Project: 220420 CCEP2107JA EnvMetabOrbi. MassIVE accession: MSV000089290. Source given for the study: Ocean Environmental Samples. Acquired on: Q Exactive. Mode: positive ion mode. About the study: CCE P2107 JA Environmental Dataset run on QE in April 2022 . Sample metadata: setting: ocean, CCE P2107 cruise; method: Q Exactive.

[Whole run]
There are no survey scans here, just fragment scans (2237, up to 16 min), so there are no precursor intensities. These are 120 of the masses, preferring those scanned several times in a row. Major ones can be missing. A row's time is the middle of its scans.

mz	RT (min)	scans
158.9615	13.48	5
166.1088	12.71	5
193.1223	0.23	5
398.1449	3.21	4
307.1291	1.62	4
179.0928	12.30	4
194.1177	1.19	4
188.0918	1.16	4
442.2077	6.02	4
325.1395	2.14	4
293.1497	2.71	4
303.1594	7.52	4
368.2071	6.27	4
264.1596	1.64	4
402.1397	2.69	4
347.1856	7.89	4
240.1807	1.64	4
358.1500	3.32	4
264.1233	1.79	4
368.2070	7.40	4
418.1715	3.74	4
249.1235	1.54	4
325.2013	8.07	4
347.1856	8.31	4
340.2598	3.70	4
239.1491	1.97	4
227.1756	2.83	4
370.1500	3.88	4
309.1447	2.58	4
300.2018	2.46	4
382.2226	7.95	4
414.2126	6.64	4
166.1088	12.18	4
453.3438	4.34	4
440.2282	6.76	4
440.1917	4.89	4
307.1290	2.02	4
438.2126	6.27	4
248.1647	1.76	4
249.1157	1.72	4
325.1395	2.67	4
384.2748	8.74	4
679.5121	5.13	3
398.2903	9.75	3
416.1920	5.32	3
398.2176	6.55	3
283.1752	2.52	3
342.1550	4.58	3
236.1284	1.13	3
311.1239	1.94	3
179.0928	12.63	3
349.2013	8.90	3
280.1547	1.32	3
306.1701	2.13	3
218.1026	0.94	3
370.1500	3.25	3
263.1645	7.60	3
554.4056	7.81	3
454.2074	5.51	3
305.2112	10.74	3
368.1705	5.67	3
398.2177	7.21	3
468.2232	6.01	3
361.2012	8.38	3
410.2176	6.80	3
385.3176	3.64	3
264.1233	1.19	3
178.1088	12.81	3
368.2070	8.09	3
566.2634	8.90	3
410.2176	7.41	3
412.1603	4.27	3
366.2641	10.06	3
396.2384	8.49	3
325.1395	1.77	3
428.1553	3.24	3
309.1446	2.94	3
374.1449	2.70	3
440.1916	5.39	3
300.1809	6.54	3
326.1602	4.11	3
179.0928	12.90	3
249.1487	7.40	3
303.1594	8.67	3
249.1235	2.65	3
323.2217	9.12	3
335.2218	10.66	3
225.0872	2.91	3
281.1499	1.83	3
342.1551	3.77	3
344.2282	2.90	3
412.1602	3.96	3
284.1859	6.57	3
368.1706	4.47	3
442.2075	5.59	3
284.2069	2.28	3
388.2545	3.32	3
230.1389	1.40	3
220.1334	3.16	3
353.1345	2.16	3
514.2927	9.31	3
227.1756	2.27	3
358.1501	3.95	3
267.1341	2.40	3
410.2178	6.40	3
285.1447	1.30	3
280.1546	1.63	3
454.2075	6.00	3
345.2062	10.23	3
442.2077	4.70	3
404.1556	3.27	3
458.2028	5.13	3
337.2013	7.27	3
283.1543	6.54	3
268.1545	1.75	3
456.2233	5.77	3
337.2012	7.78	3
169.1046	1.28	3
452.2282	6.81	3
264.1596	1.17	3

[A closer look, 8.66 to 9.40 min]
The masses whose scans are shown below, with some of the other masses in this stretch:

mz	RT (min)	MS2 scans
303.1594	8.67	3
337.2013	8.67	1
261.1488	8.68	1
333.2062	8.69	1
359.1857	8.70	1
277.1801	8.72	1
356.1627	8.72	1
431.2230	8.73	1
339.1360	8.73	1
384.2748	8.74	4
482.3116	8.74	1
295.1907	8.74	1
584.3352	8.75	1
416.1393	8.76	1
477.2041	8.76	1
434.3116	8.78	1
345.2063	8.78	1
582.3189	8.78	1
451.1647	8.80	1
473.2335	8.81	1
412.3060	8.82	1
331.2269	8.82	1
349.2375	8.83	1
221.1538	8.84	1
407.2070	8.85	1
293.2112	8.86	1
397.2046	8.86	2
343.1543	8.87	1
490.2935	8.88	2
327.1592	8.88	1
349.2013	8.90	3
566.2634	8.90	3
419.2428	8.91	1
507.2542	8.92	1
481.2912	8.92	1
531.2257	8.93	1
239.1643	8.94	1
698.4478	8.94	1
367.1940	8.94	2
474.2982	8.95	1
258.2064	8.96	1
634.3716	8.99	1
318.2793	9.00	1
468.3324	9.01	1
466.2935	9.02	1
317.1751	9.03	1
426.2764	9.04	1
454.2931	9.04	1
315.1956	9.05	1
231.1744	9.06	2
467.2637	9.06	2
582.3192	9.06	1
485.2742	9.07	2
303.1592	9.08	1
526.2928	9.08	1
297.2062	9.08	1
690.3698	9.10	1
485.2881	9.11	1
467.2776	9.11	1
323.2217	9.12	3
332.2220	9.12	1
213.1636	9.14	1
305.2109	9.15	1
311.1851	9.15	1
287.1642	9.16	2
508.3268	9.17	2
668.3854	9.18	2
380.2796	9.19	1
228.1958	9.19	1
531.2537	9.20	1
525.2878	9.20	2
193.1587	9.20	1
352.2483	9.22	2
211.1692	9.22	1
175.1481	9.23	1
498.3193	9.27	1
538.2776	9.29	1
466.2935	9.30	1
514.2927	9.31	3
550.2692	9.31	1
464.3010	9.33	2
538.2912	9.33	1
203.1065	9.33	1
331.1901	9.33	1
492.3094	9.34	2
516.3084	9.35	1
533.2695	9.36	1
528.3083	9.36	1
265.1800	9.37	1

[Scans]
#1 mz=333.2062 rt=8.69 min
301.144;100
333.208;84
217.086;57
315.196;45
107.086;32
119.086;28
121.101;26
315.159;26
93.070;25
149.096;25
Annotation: Ion C20H29O4+, likely [M+H]+ of C20H28O4; structure open.
Peak formulas, by exact mass:
333.208 C20H29O4+ precursor
315.196 C20H27O3+
217.086 C13H13O3+
149.096 C10H13O+
119.086 C9H11+
107.086 C8H11+
93.070 C7H9+

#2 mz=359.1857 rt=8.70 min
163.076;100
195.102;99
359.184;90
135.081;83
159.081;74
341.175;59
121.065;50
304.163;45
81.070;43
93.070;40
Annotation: Ion formula C21H27O5+; adduct and structure open.
Peak formulas, by exact mass:
359.184 C21H27O5+ precursor
341.175 C21H25O4+
195.102 C11H15O3+
163.076 C10H11O2+
159.081 C11H11O+
121.065 C8H9O+
93.070 C7H9+
81.070 C6H9+

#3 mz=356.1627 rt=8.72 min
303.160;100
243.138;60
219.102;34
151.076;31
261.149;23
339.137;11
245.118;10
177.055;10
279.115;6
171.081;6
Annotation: Tentative composition C18H27ClNO4+.
Peak formulas, by exact mass:
339.137 C18H24ClO4+
279.115 C16H20ClO2+
261.149 C16H21O3+
245.118 C15H17O3+
243.138 C16H19O2+
219.102 C13H15O3+
177.055 C10H9O3+
171.081 C12H11O+
151.076 C9H11O2+

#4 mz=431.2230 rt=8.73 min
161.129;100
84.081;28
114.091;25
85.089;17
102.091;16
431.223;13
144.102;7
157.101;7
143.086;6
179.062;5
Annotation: Small ions: 161.129 C7H17N2O2+, 157.101 C12H13+, 144.102 C7H14NO2+, 143.086 C11H11+, 114.091 C6H12NO+, 102.091 C5H12NO+, 84.081 C5H10N+. Commonly read as 84.081 (lysine or pipecolate immonium), though other structures fit. Formula candidates: C22H37Cl2N2O2+, score 0.09. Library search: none.

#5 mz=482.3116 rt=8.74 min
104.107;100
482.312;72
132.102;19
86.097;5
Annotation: Tentative composition C26H44NO7+. This scan alone may not settle the call.
Peak formulas, by exact mass:
482.312 C26H44NO7+ precursor
132.102 C6H14NO2+
104.107 C5H14NO+
86.097 C5H12N+

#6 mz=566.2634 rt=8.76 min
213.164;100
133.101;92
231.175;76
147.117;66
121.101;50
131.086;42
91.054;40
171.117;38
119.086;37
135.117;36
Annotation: Tentatively the lipid SQMG 16:4 (C25H40O11S, [M+NH4]+).
Peak formulas, by exact mass:
231.175 C16H23O+
213.164 C16H21+
171.117 C13H15+
147.117 C11H15+
135.117 C10H15+
131.086 C10H11+
119.086 C9H11+
91.054 C7H7+

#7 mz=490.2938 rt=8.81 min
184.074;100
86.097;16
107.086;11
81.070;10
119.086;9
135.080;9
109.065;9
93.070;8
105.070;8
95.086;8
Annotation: [M+H]+ of LPC 16:3, C24H44NO7P (rule-based lipid annotation).
Peak formulas, by exact mass:
184.074 C5H15NO4P+
119.086 C9H11+
109.065 C7H9O+
107.086 C8H11+
105.070 C8H9+
95.086 C7H11+
93.070 C7H9+
86.097 C5H12N+
81.070 C6H9+

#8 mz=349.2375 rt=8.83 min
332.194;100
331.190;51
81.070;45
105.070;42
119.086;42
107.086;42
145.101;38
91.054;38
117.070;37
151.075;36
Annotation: Ion C21H33O4+, likely [M+H]+ of C21H32O4; structure open.
Peak formulas, by exact mass:
151.075 C9H11O2+
119.086 C9H11+
117.070 C9H9+
107.086 C8H11+
105.070 C8H9+
91.054 C7H7+
81.070 C6H9+

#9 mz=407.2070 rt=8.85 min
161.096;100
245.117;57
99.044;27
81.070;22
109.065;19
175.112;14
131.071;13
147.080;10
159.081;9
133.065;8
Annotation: Tentative composition C22H31O7+.
Peak formulas, by exact mass:
245.117 C15H17O3+
175.112 C12H15O+
161.096 C11H13O+
159.081 C11H11O+
147.080 C10H11O+
133.065 C9H9O+
131.071 C6H11O3+
109.065 C7H9O+
99.044 C5H7O2+
81.070 C6H9+

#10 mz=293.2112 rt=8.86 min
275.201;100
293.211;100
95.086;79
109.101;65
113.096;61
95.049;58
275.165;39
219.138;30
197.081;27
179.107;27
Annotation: Ion formula C18H29O3+; adduct and structure open.
Peak formulas, by exact mass:
293.211 C18H29O3+ precursor
275.201 C18H27O2+
219.138 C14H19O2+
179.107 C11H15O2+
113.096 C7H13O+
109.101 C8H13+
95.086 C7H11+
95.049 C6H7O+

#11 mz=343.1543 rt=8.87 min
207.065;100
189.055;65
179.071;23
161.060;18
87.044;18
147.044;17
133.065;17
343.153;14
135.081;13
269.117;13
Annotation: Ion formula C20H23O5+; adduct and structure open.
Peak formulas, by exact mass:
343.153 C20H23O5+ precursor
269.117 C17H17O3+
207.065 C11H11O4+
189.055 C11H9O3+
179.071 C10H11O3+
161.060 C10H9O2+
147.044 C9H7O2+
133.065 C9H9O+
87.044 C4H7O2+

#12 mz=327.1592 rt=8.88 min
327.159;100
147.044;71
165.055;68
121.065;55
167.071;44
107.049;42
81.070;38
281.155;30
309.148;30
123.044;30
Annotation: Ion formula C20H23O4+; adduct and structure open.
Peak formulas, by exact mass:
327.159 C20H23O4+ precursor
309.148 C20H21O3+
281.155 C19H21O2+
167.071 C9H11O3+
165.055 C9H9O3+
147.044 C9H7O2+
123.044 C7H7O2+
121.065 C8H9O+
107.049 C7H7O+
81.070 C6H9+

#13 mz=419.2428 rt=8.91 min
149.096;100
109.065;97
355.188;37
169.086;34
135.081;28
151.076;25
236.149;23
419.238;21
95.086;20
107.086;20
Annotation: Ion formula C24H35O6+; adduct and structure open.
Peak formulas, by exact mass:
169.086 C9H13O3+
151.076 C9H11O2+
149.096 C10H13O+
109.065 C7H9O+
107.086 C8H11+
95.086 C7H11+

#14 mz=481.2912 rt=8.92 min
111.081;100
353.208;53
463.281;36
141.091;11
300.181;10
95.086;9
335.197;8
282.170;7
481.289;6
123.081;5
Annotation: Ion formula C25H41N2O7+; adduct and structure open.
Peak formulas, by exact mass:
481.289 C25H41N2O7+ precursor
463.281 C25H39N2O6+
353.208 C18H29N2O5+
335.197 C18H27N2O4+
300.181 C15H26NO5+
282.170 C15H24NO4+
141.091 C8H13O2+
123.081 C8H11O+
111.081 C7H11O+
95.086 C7H11+

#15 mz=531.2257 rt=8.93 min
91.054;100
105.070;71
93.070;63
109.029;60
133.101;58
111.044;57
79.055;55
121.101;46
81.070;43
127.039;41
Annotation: Elutes with scan 6, and together they fit one molecule, C25H40O11S, as [M+NH4]+ there and [M+H-H2O]+ here. Going by this scan only: Formula candidates: C25H39O10S+, score 0.75. If right, neutral C25H38O10S, [M+H]+. If C25H39O10S+: assigned product ions: 127.039 C6H7O3+, 111.044 C6H7O2+, 109.029 C6H5O2+, 105.070 C8H9+, 93.070 C7H9+, 91.054 C7H7+, 81.070 C6H9+, 79.055 C6H7+. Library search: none.

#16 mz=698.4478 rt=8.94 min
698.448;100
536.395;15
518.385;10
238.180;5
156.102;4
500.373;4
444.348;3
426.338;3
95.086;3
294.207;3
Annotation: Tentative composition C37H64NO11+.
Peak formulas, by exact mass:
698.448 C37H64NO11+ precursor
536.395 C31H54NO6+
518.385 C31H52NO5+
500.373 C31H50NO4+
444.348 C28H46NO3+
426.338 C28H44NO2+
294.207 C17H28NO3+
238.180 C14H24NO2+
156.102 C8H14NO2+
95.086 C7H11+

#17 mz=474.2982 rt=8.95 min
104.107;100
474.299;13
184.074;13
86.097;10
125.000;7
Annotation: Tentative composition C24H45NO6P+. Likely class: Glycerophospholipids.
Peak formulas, by exact mass:
474.299 C24H45NO6P+ precursor
184.074 C5H15NO4P+
125.000 C2H6O4P+
104.107 C5H14NO+
86.097 C5H12N+

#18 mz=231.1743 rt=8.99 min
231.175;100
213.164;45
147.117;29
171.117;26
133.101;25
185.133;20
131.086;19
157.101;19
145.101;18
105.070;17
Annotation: Ion formula C16H23O+; adduct and structure open.
Peak formulas, by exact mass:
231.175 C16H23O+ precursor
213.164 C16H21+
185.133 C14H17+
171.117 C13H15+
157.101 C12H13+
147.117 C11H15+
131.086 C10H11+
105.070 C8H9+

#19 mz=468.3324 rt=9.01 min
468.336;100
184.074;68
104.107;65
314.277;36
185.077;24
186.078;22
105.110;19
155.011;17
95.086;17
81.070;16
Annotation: lyso-DGTS or lyso-DGTA betaine lipid; LDGTS 16:3; C26H45NO6; [M+H]+.
Peak formulas, by exact mass:
468.336 C26H46NO6+ precursor
95.086 C7H11+
81.070 C6H9+

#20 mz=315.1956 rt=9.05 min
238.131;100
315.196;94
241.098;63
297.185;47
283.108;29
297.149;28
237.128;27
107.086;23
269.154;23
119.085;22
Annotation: Ion formula C20H27O3+; adduct and structure open.
Peak formulas, by exact mass:
315.196 C20H27O3+ precursor
297.185 C20H25O2+
269.154 C18H21O2+
237.128 C17H17O+
119.085 C9H11+
107.086 C8H11+

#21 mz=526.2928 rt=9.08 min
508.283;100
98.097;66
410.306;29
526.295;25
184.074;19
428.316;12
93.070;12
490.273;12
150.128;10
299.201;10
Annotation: Ion C27H45NO7P+, likely [M+H]+ of C27H44NO7P; structure open.
Peak formulas, by exact mass:
526.295 C27H45NO7P+ precursor
508.283 C27H43NO6P+
490.273 C27H41NO5P+
428.316 C27H42NO3+
299.201 C20H27O2+
184.074 C5H15NO4P+
150.128 C10H16N+
98.097 C6H12N+
93.070 C7H9+

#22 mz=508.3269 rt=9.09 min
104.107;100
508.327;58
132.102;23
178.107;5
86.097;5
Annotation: Likely CCC=CCC=CCC=CCC=CCC=CCC(=O)OCC(O)COC(OCC[N+](C)(C)C)C(=O)[O-] or a close isomer (C28H45NO7, [M+H]+).
Peak formulas, by exact mass:
508.327 C28H46NO7+ precursor
178.107 C7H16NO4+
132.102 C6H14NO2+
104.107 C5H14NO+
86.097 C5H12N+

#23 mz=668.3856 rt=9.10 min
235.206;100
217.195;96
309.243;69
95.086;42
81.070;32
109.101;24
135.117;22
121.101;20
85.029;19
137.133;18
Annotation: Tentative composition C31H58NO14+.
Peak formulas, by exact mass:
309.243 C19H33O3+
235.206 C16H27O+
217.195 C16H25+
137.133 C10H17+
135.117 C10H15+
109.101 C8H13+
95.086 C7H11+
85.029 C4H5O2+
81.070 C6H9+

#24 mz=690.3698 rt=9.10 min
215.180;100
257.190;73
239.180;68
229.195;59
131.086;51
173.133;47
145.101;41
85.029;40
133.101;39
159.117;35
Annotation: Tentative composition C33H56NO14+.
Peak formulas, by exact mass:
257.190 C18H25O+
239.180 C18H23+
229.195 C17H25+
215.180 C16H23+
173.133 C13H17+
159.117 C12H15+
131.086 C10H11+
85.029 C4H5O2+

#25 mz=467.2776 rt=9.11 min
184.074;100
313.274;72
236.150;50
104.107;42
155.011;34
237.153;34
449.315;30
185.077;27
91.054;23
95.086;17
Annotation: Small ions: 104.107 C5H14NO+, 95.086 C7H11+, 91.054 C7H7+. Commonly read as 104.107 (choline), 91.054 (benzyl or tropylium), though other structures fit. Formula: undetermined. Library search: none.

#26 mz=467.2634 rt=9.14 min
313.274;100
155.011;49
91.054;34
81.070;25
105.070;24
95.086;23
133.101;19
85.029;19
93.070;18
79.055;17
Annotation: Tentative composition C25H39O8+.
Peak formulas, by exact mass:
105.070 C8H9+
95.086 C7H11+
93.070 C7H9+
91.054 C7H7+
85.029 C4H5O2+
81.070 C6H9+
79.055 C6H7+

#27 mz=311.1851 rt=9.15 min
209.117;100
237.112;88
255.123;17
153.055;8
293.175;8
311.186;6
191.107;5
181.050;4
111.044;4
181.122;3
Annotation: Ion C17H27O5+, likely [M+H]+ of C17H26O5; structure open.
Peak formulas, by exact mass:
311.186 C17H27O5+ precursor
293.175 C17H25O4+
255.123 C13H19O5+
237.112 C13H17O4+
209.117 C12H17O3+
191.107 C12H15O2+
181.050 C9H9O4+
153.055 C8H9O3+

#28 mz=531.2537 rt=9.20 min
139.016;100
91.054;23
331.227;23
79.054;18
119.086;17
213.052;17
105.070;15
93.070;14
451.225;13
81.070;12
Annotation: Small ions: 119.086 C9H11+, 105.070 C8H9+, 93.070 C7H9+, 91.054 C7H7+, 81.070 C6H9+, 79.054 C6H7+. Commonly read as 91.054 (benzyl or tropylium), though other structures fit. Formula: undetermined. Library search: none.

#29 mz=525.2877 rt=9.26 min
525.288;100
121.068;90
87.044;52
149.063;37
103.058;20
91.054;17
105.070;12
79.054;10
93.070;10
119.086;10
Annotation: Formula candidates: C28H45O7S+, score 0.65. If right, neutral C28H44O7S, [M+H]+. If C28H45O7S+: fragment formulas: 149.063 C6H13O2S+, 121.068 C5H13OS+, 119.086 C9H11+, 105.070 C8H9+, 103.058 C5H11S+, 93.070 C7H9+, 91.054 C7H7+, 87.044 C4H7O2+, 79.054 C6H7+. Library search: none.

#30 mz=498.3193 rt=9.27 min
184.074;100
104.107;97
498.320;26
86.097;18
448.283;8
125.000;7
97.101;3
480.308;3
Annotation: Tentatively the lipid LPC 15:0;O (C23H48NO8P, [M+H]+).
Peak formulas, by exact mass:
498.320 C23H49NO8P+ precursor
448.283 C22H43NO6P+
184.074 C5H15NO4P+
125.000 C2H6O4P+
104.107 C5H14NO+
86.097 C5H12N+

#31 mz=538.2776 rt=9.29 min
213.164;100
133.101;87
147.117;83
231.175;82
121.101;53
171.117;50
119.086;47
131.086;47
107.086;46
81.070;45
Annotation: Small ions: 171.117 C13H15+, 147.117 C11H15+, 131.086 C10H11+, 119.086 C9H11+, 107.086 C8H11+, 81.070 C6H9+. Formula candidates: C29H41NNaO7+, score 0.18. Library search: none.

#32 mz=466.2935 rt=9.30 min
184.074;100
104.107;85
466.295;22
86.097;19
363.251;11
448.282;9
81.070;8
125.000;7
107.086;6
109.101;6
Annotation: lysophosphatidylcholine; LPC 14:1; C22H44NO7P; [M+H]+.
Peak formulas, by exact mass:
466.295 C22H45NO7P+ precursor
448.282 C22H43NO6P+
184.074 C5H15NO4P+
125.000 C2H6O4P+
109.101 C8H13+
107.086 C8H11+
104.107 C5H14NO+
86.097 C5H12N+
81.070 C6H9+

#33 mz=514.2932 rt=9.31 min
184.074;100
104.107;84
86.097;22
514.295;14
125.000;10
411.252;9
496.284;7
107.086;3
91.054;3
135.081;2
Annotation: Level 3: LPC 18:5 | C26H44NO7P | [M+H]+.
Peak formulas, by exact mass:
514.295 C26H45NO7P+ precursor
496.284 C26H43NO6P+
411.252 C19H40O7P+
184.074 C5H15NO4P+
125.000 C2H6O4P+
104.107 C5H14NO+
86.097 C5H12N+

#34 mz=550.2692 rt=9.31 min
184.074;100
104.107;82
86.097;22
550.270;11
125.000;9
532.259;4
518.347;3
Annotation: Small ions: 104.107 C5H14NO+, 86.097 C5H12N+. Commonly read as 104.107 (choline), though other structures fit. Formula: undetermined. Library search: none.

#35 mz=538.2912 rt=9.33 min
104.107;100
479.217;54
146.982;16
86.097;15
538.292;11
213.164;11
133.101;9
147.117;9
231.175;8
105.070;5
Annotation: Tentatively the lipid LPC 18:4 (C26H46NO7P, [M+Na]+).
Peak formulas, by exact mass:
538.292 C26H46NNaO7P+ precursor
479.217 C23H37NaO7P+
231.175 C16H23O+
213.164 C16H21+
147.117 C11H15+
146.982 C2H5NaO4P+
105.070 C8H9+
104.107 C5H14NO+
86.097 C5H12N+

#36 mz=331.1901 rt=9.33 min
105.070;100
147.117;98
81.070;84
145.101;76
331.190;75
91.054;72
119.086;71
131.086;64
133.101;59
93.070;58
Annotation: Small ions: 147.117 C11H15+, 131.086 C10H11+, 119.086 C9H11+, 105.070 C8H9+, 93.070 C7H9+, 91.054 C7H7+, 81.070 C6H9+. Commonly read as 91.054 (benzyl or tropylium), though other structures fit. Formula: undetermined. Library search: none.

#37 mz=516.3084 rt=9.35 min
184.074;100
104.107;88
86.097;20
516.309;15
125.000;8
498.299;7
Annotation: Comes out with scan 35, and the two masses fit one molecule, C26H46NO7P, as [M+Na]+ there and [M+H]+ here. Level 3: LPC 18:4 | C26H46NO7P | [M+H]+.
Peak formulas, by exact mass:
516.309 C26H47NO7P+ precursor
498.299 C26H45NO6P+
184.074 C5H15NO4P+
125.000 C2H6O4P+
104.107 C5H14NO+
86.097 C5H12N+

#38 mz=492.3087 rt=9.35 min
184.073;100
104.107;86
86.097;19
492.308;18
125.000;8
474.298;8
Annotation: [M+H]+ of LPC 16:2, C24H46NO7P (rule-based lipid annotation). The chain is known only by its carbons and double bonds.
Peak formulas, by exact mass:
492.308 C24H47NO7P+ precursor
474.298 C24H45NO6P+
184.073 C5H15NO4P+
125.000 C2H6O4P+
104.107 C5H14NO+
86.097 C5H12N+

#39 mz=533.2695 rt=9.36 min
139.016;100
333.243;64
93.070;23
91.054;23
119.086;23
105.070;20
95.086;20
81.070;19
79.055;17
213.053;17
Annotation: Small ions: 119.086 C9H11+, 105.070 C8H9+, 95.086 C7H11+, 93.070 C7H9+, 91.054 C7H7+, 81.070 C6H9+, 79.055 C6H7+. Commonly read as 91.054 (benzyl or tropylium), though other structures fit. Formula: undetermined. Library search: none.

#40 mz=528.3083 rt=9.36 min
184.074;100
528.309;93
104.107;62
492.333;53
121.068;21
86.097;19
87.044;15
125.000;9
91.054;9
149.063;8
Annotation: Lipid: LPC 19:5 (C27H46NO7P, [M+H]+).
Peak formulas, by exact mass:
528.309 C27H47NO7P+ precursor
184.074 C5H15NO4P+
125.000 C2H6O4P+
104.107 C5H14NO+
91.054 C7H7+
87.044 C4H7O2+
86.097 C5H12N+

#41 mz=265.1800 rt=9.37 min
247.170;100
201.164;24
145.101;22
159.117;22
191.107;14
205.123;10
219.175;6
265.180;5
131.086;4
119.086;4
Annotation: Ion formula C16H25O3+; adduct and structure open.
Peak formulas, by exact mass:
265.180 C16H25O3+ precursor
247.170 C16H23O2+
219.175 C15H23O+
205.123 C13H17O2+
201.164 C15H21+
191.107 C12H15O2+
159.117 C12H15+
131.086 C10H11+

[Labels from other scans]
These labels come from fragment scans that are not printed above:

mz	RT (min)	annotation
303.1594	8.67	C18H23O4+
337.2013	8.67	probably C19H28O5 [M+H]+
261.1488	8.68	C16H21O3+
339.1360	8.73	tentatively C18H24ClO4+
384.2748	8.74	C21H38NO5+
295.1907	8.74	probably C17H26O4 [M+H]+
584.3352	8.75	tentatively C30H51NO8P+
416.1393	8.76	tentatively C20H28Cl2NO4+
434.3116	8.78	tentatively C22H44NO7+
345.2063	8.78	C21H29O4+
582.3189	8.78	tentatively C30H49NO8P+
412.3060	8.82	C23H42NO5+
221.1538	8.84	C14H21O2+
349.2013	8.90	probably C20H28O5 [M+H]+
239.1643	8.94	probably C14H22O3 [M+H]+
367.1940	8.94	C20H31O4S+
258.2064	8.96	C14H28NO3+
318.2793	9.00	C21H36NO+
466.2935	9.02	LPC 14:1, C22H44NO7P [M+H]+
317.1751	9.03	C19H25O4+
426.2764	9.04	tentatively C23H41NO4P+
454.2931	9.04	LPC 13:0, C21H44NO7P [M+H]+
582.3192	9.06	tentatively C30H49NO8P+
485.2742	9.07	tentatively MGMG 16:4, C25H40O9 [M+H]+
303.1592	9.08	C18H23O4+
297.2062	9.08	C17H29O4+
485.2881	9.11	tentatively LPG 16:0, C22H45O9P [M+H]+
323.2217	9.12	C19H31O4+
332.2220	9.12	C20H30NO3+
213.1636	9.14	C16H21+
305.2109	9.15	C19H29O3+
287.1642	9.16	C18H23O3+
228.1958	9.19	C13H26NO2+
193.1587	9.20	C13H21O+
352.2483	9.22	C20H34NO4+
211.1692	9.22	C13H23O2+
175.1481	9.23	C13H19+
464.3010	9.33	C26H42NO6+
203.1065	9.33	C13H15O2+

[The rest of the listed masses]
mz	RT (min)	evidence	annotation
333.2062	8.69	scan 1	probably C20H28O4 [M+H]+
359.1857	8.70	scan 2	C21H27O5+
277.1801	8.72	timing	probably [M+H-H2O]+ of the molecule that gives 295.1907 (C17H26O4)
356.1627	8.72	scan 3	tentatively C18H27ClNO4+
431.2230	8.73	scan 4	unassigned
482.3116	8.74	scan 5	tentatively C26H44NO7+
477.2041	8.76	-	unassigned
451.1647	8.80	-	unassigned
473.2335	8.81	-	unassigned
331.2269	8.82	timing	probably [M+H-H2O]+ of the molecule that gives 349.2375 (C21H32O4)
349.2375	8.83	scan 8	probably C21H32O4 [M+H]+
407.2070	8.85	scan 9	tentatively C22H31O7+
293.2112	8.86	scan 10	C18H29O3+
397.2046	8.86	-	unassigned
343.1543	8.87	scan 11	C20H23O5+
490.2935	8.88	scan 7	LPC 16:3, C24H44NO7P [M+H]+
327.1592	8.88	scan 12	C20H23O4+
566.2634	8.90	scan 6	tentatively SQMG 16:4, C25H40O11S [M+NH4]+
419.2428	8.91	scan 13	C24H35O6+
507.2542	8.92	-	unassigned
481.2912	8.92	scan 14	C25H41N2O7+
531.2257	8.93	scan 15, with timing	probably [M+H-H2O]+ of the molecule that gives 566.2634 (tentatively SQMG 16:4)
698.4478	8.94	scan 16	tentatively C37H64NO11+
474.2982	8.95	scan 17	tentatively C24H45NO6P+
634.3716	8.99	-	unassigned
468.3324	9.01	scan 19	LDGTS 16:3, C26H45NO6 [M+H]+
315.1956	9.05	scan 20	C20H27O3+
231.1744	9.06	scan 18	C16H23O+
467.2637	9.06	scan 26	tentatively C25H39O8+
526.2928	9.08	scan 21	probably C27H44NO7P [M+H]+
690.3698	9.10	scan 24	tentatively C33H56NO14+
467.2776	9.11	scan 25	unassigned
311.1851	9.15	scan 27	probably C17H26O5 [M+H]+
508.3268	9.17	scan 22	likely CCC=CCC=CCC=CCC=CCC=CCC(=O)OCC(O)COC(OCC[N+](C)(C)C)C(=O)[O-] or an isomer, C28H45NO7 [M+H]+
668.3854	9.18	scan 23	tentatively C31H58NO14+
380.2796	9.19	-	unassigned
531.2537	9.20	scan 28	unassigned
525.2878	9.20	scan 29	unassigned
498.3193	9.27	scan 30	tentatively LPC 15:0;O, C23H48NO8P [M+H]+
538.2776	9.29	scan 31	unassigned
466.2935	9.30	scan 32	LPC 14:1, C22H44NO7P [M+H]+
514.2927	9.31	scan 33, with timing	LPC 18:5, C26H44NO7P [M+H]+, though it may just be [M+Na]+ of the molecule that gives 492.3094 (LPC 16:2)
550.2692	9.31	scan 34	unassigned
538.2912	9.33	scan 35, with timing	probably [M+Na]+ of the molecule that gives 516.3084 (LPC 18:4)
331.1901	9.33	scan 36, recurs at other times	unassigned (perhaps background, or a peak's tail)
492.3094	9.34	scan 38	LPC 16:2, C24H46NO7P [M+H]+
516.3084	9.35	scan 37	LPC 18:4, C26H46NO7P [M+H]+
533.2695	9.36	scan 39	unassigned
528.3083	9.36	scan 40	LPC 19:5, C27H46NO7P [M+H]+
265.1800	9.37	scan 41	C16H25O3+

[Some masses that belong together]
- At 8.74 min, 2 masses probably come from one molecule, C17H26O4: 295.1907 [M+H]+ and 277.1801 [M+H-H2O]+.
- At 8.83 min, 2 masses probably come from one molecule, C21H32O4: 349.2375 [M+H]+ and 331.2269 [M+H-H2O]+.
- At 8.90 min, 2 masses probably come from one molecule, tentatively SQMG 16:4 (C25H40O11S): 566.2634 [M+NH4]+ and 531.2257 [M+H-H2O]+.
- At 9.35 min, 2 masses probably come from one molecule, LPC 18:4 (C26H46NO7P): 516.3084 [M+H]+ and 538.2912 [M+Na]+.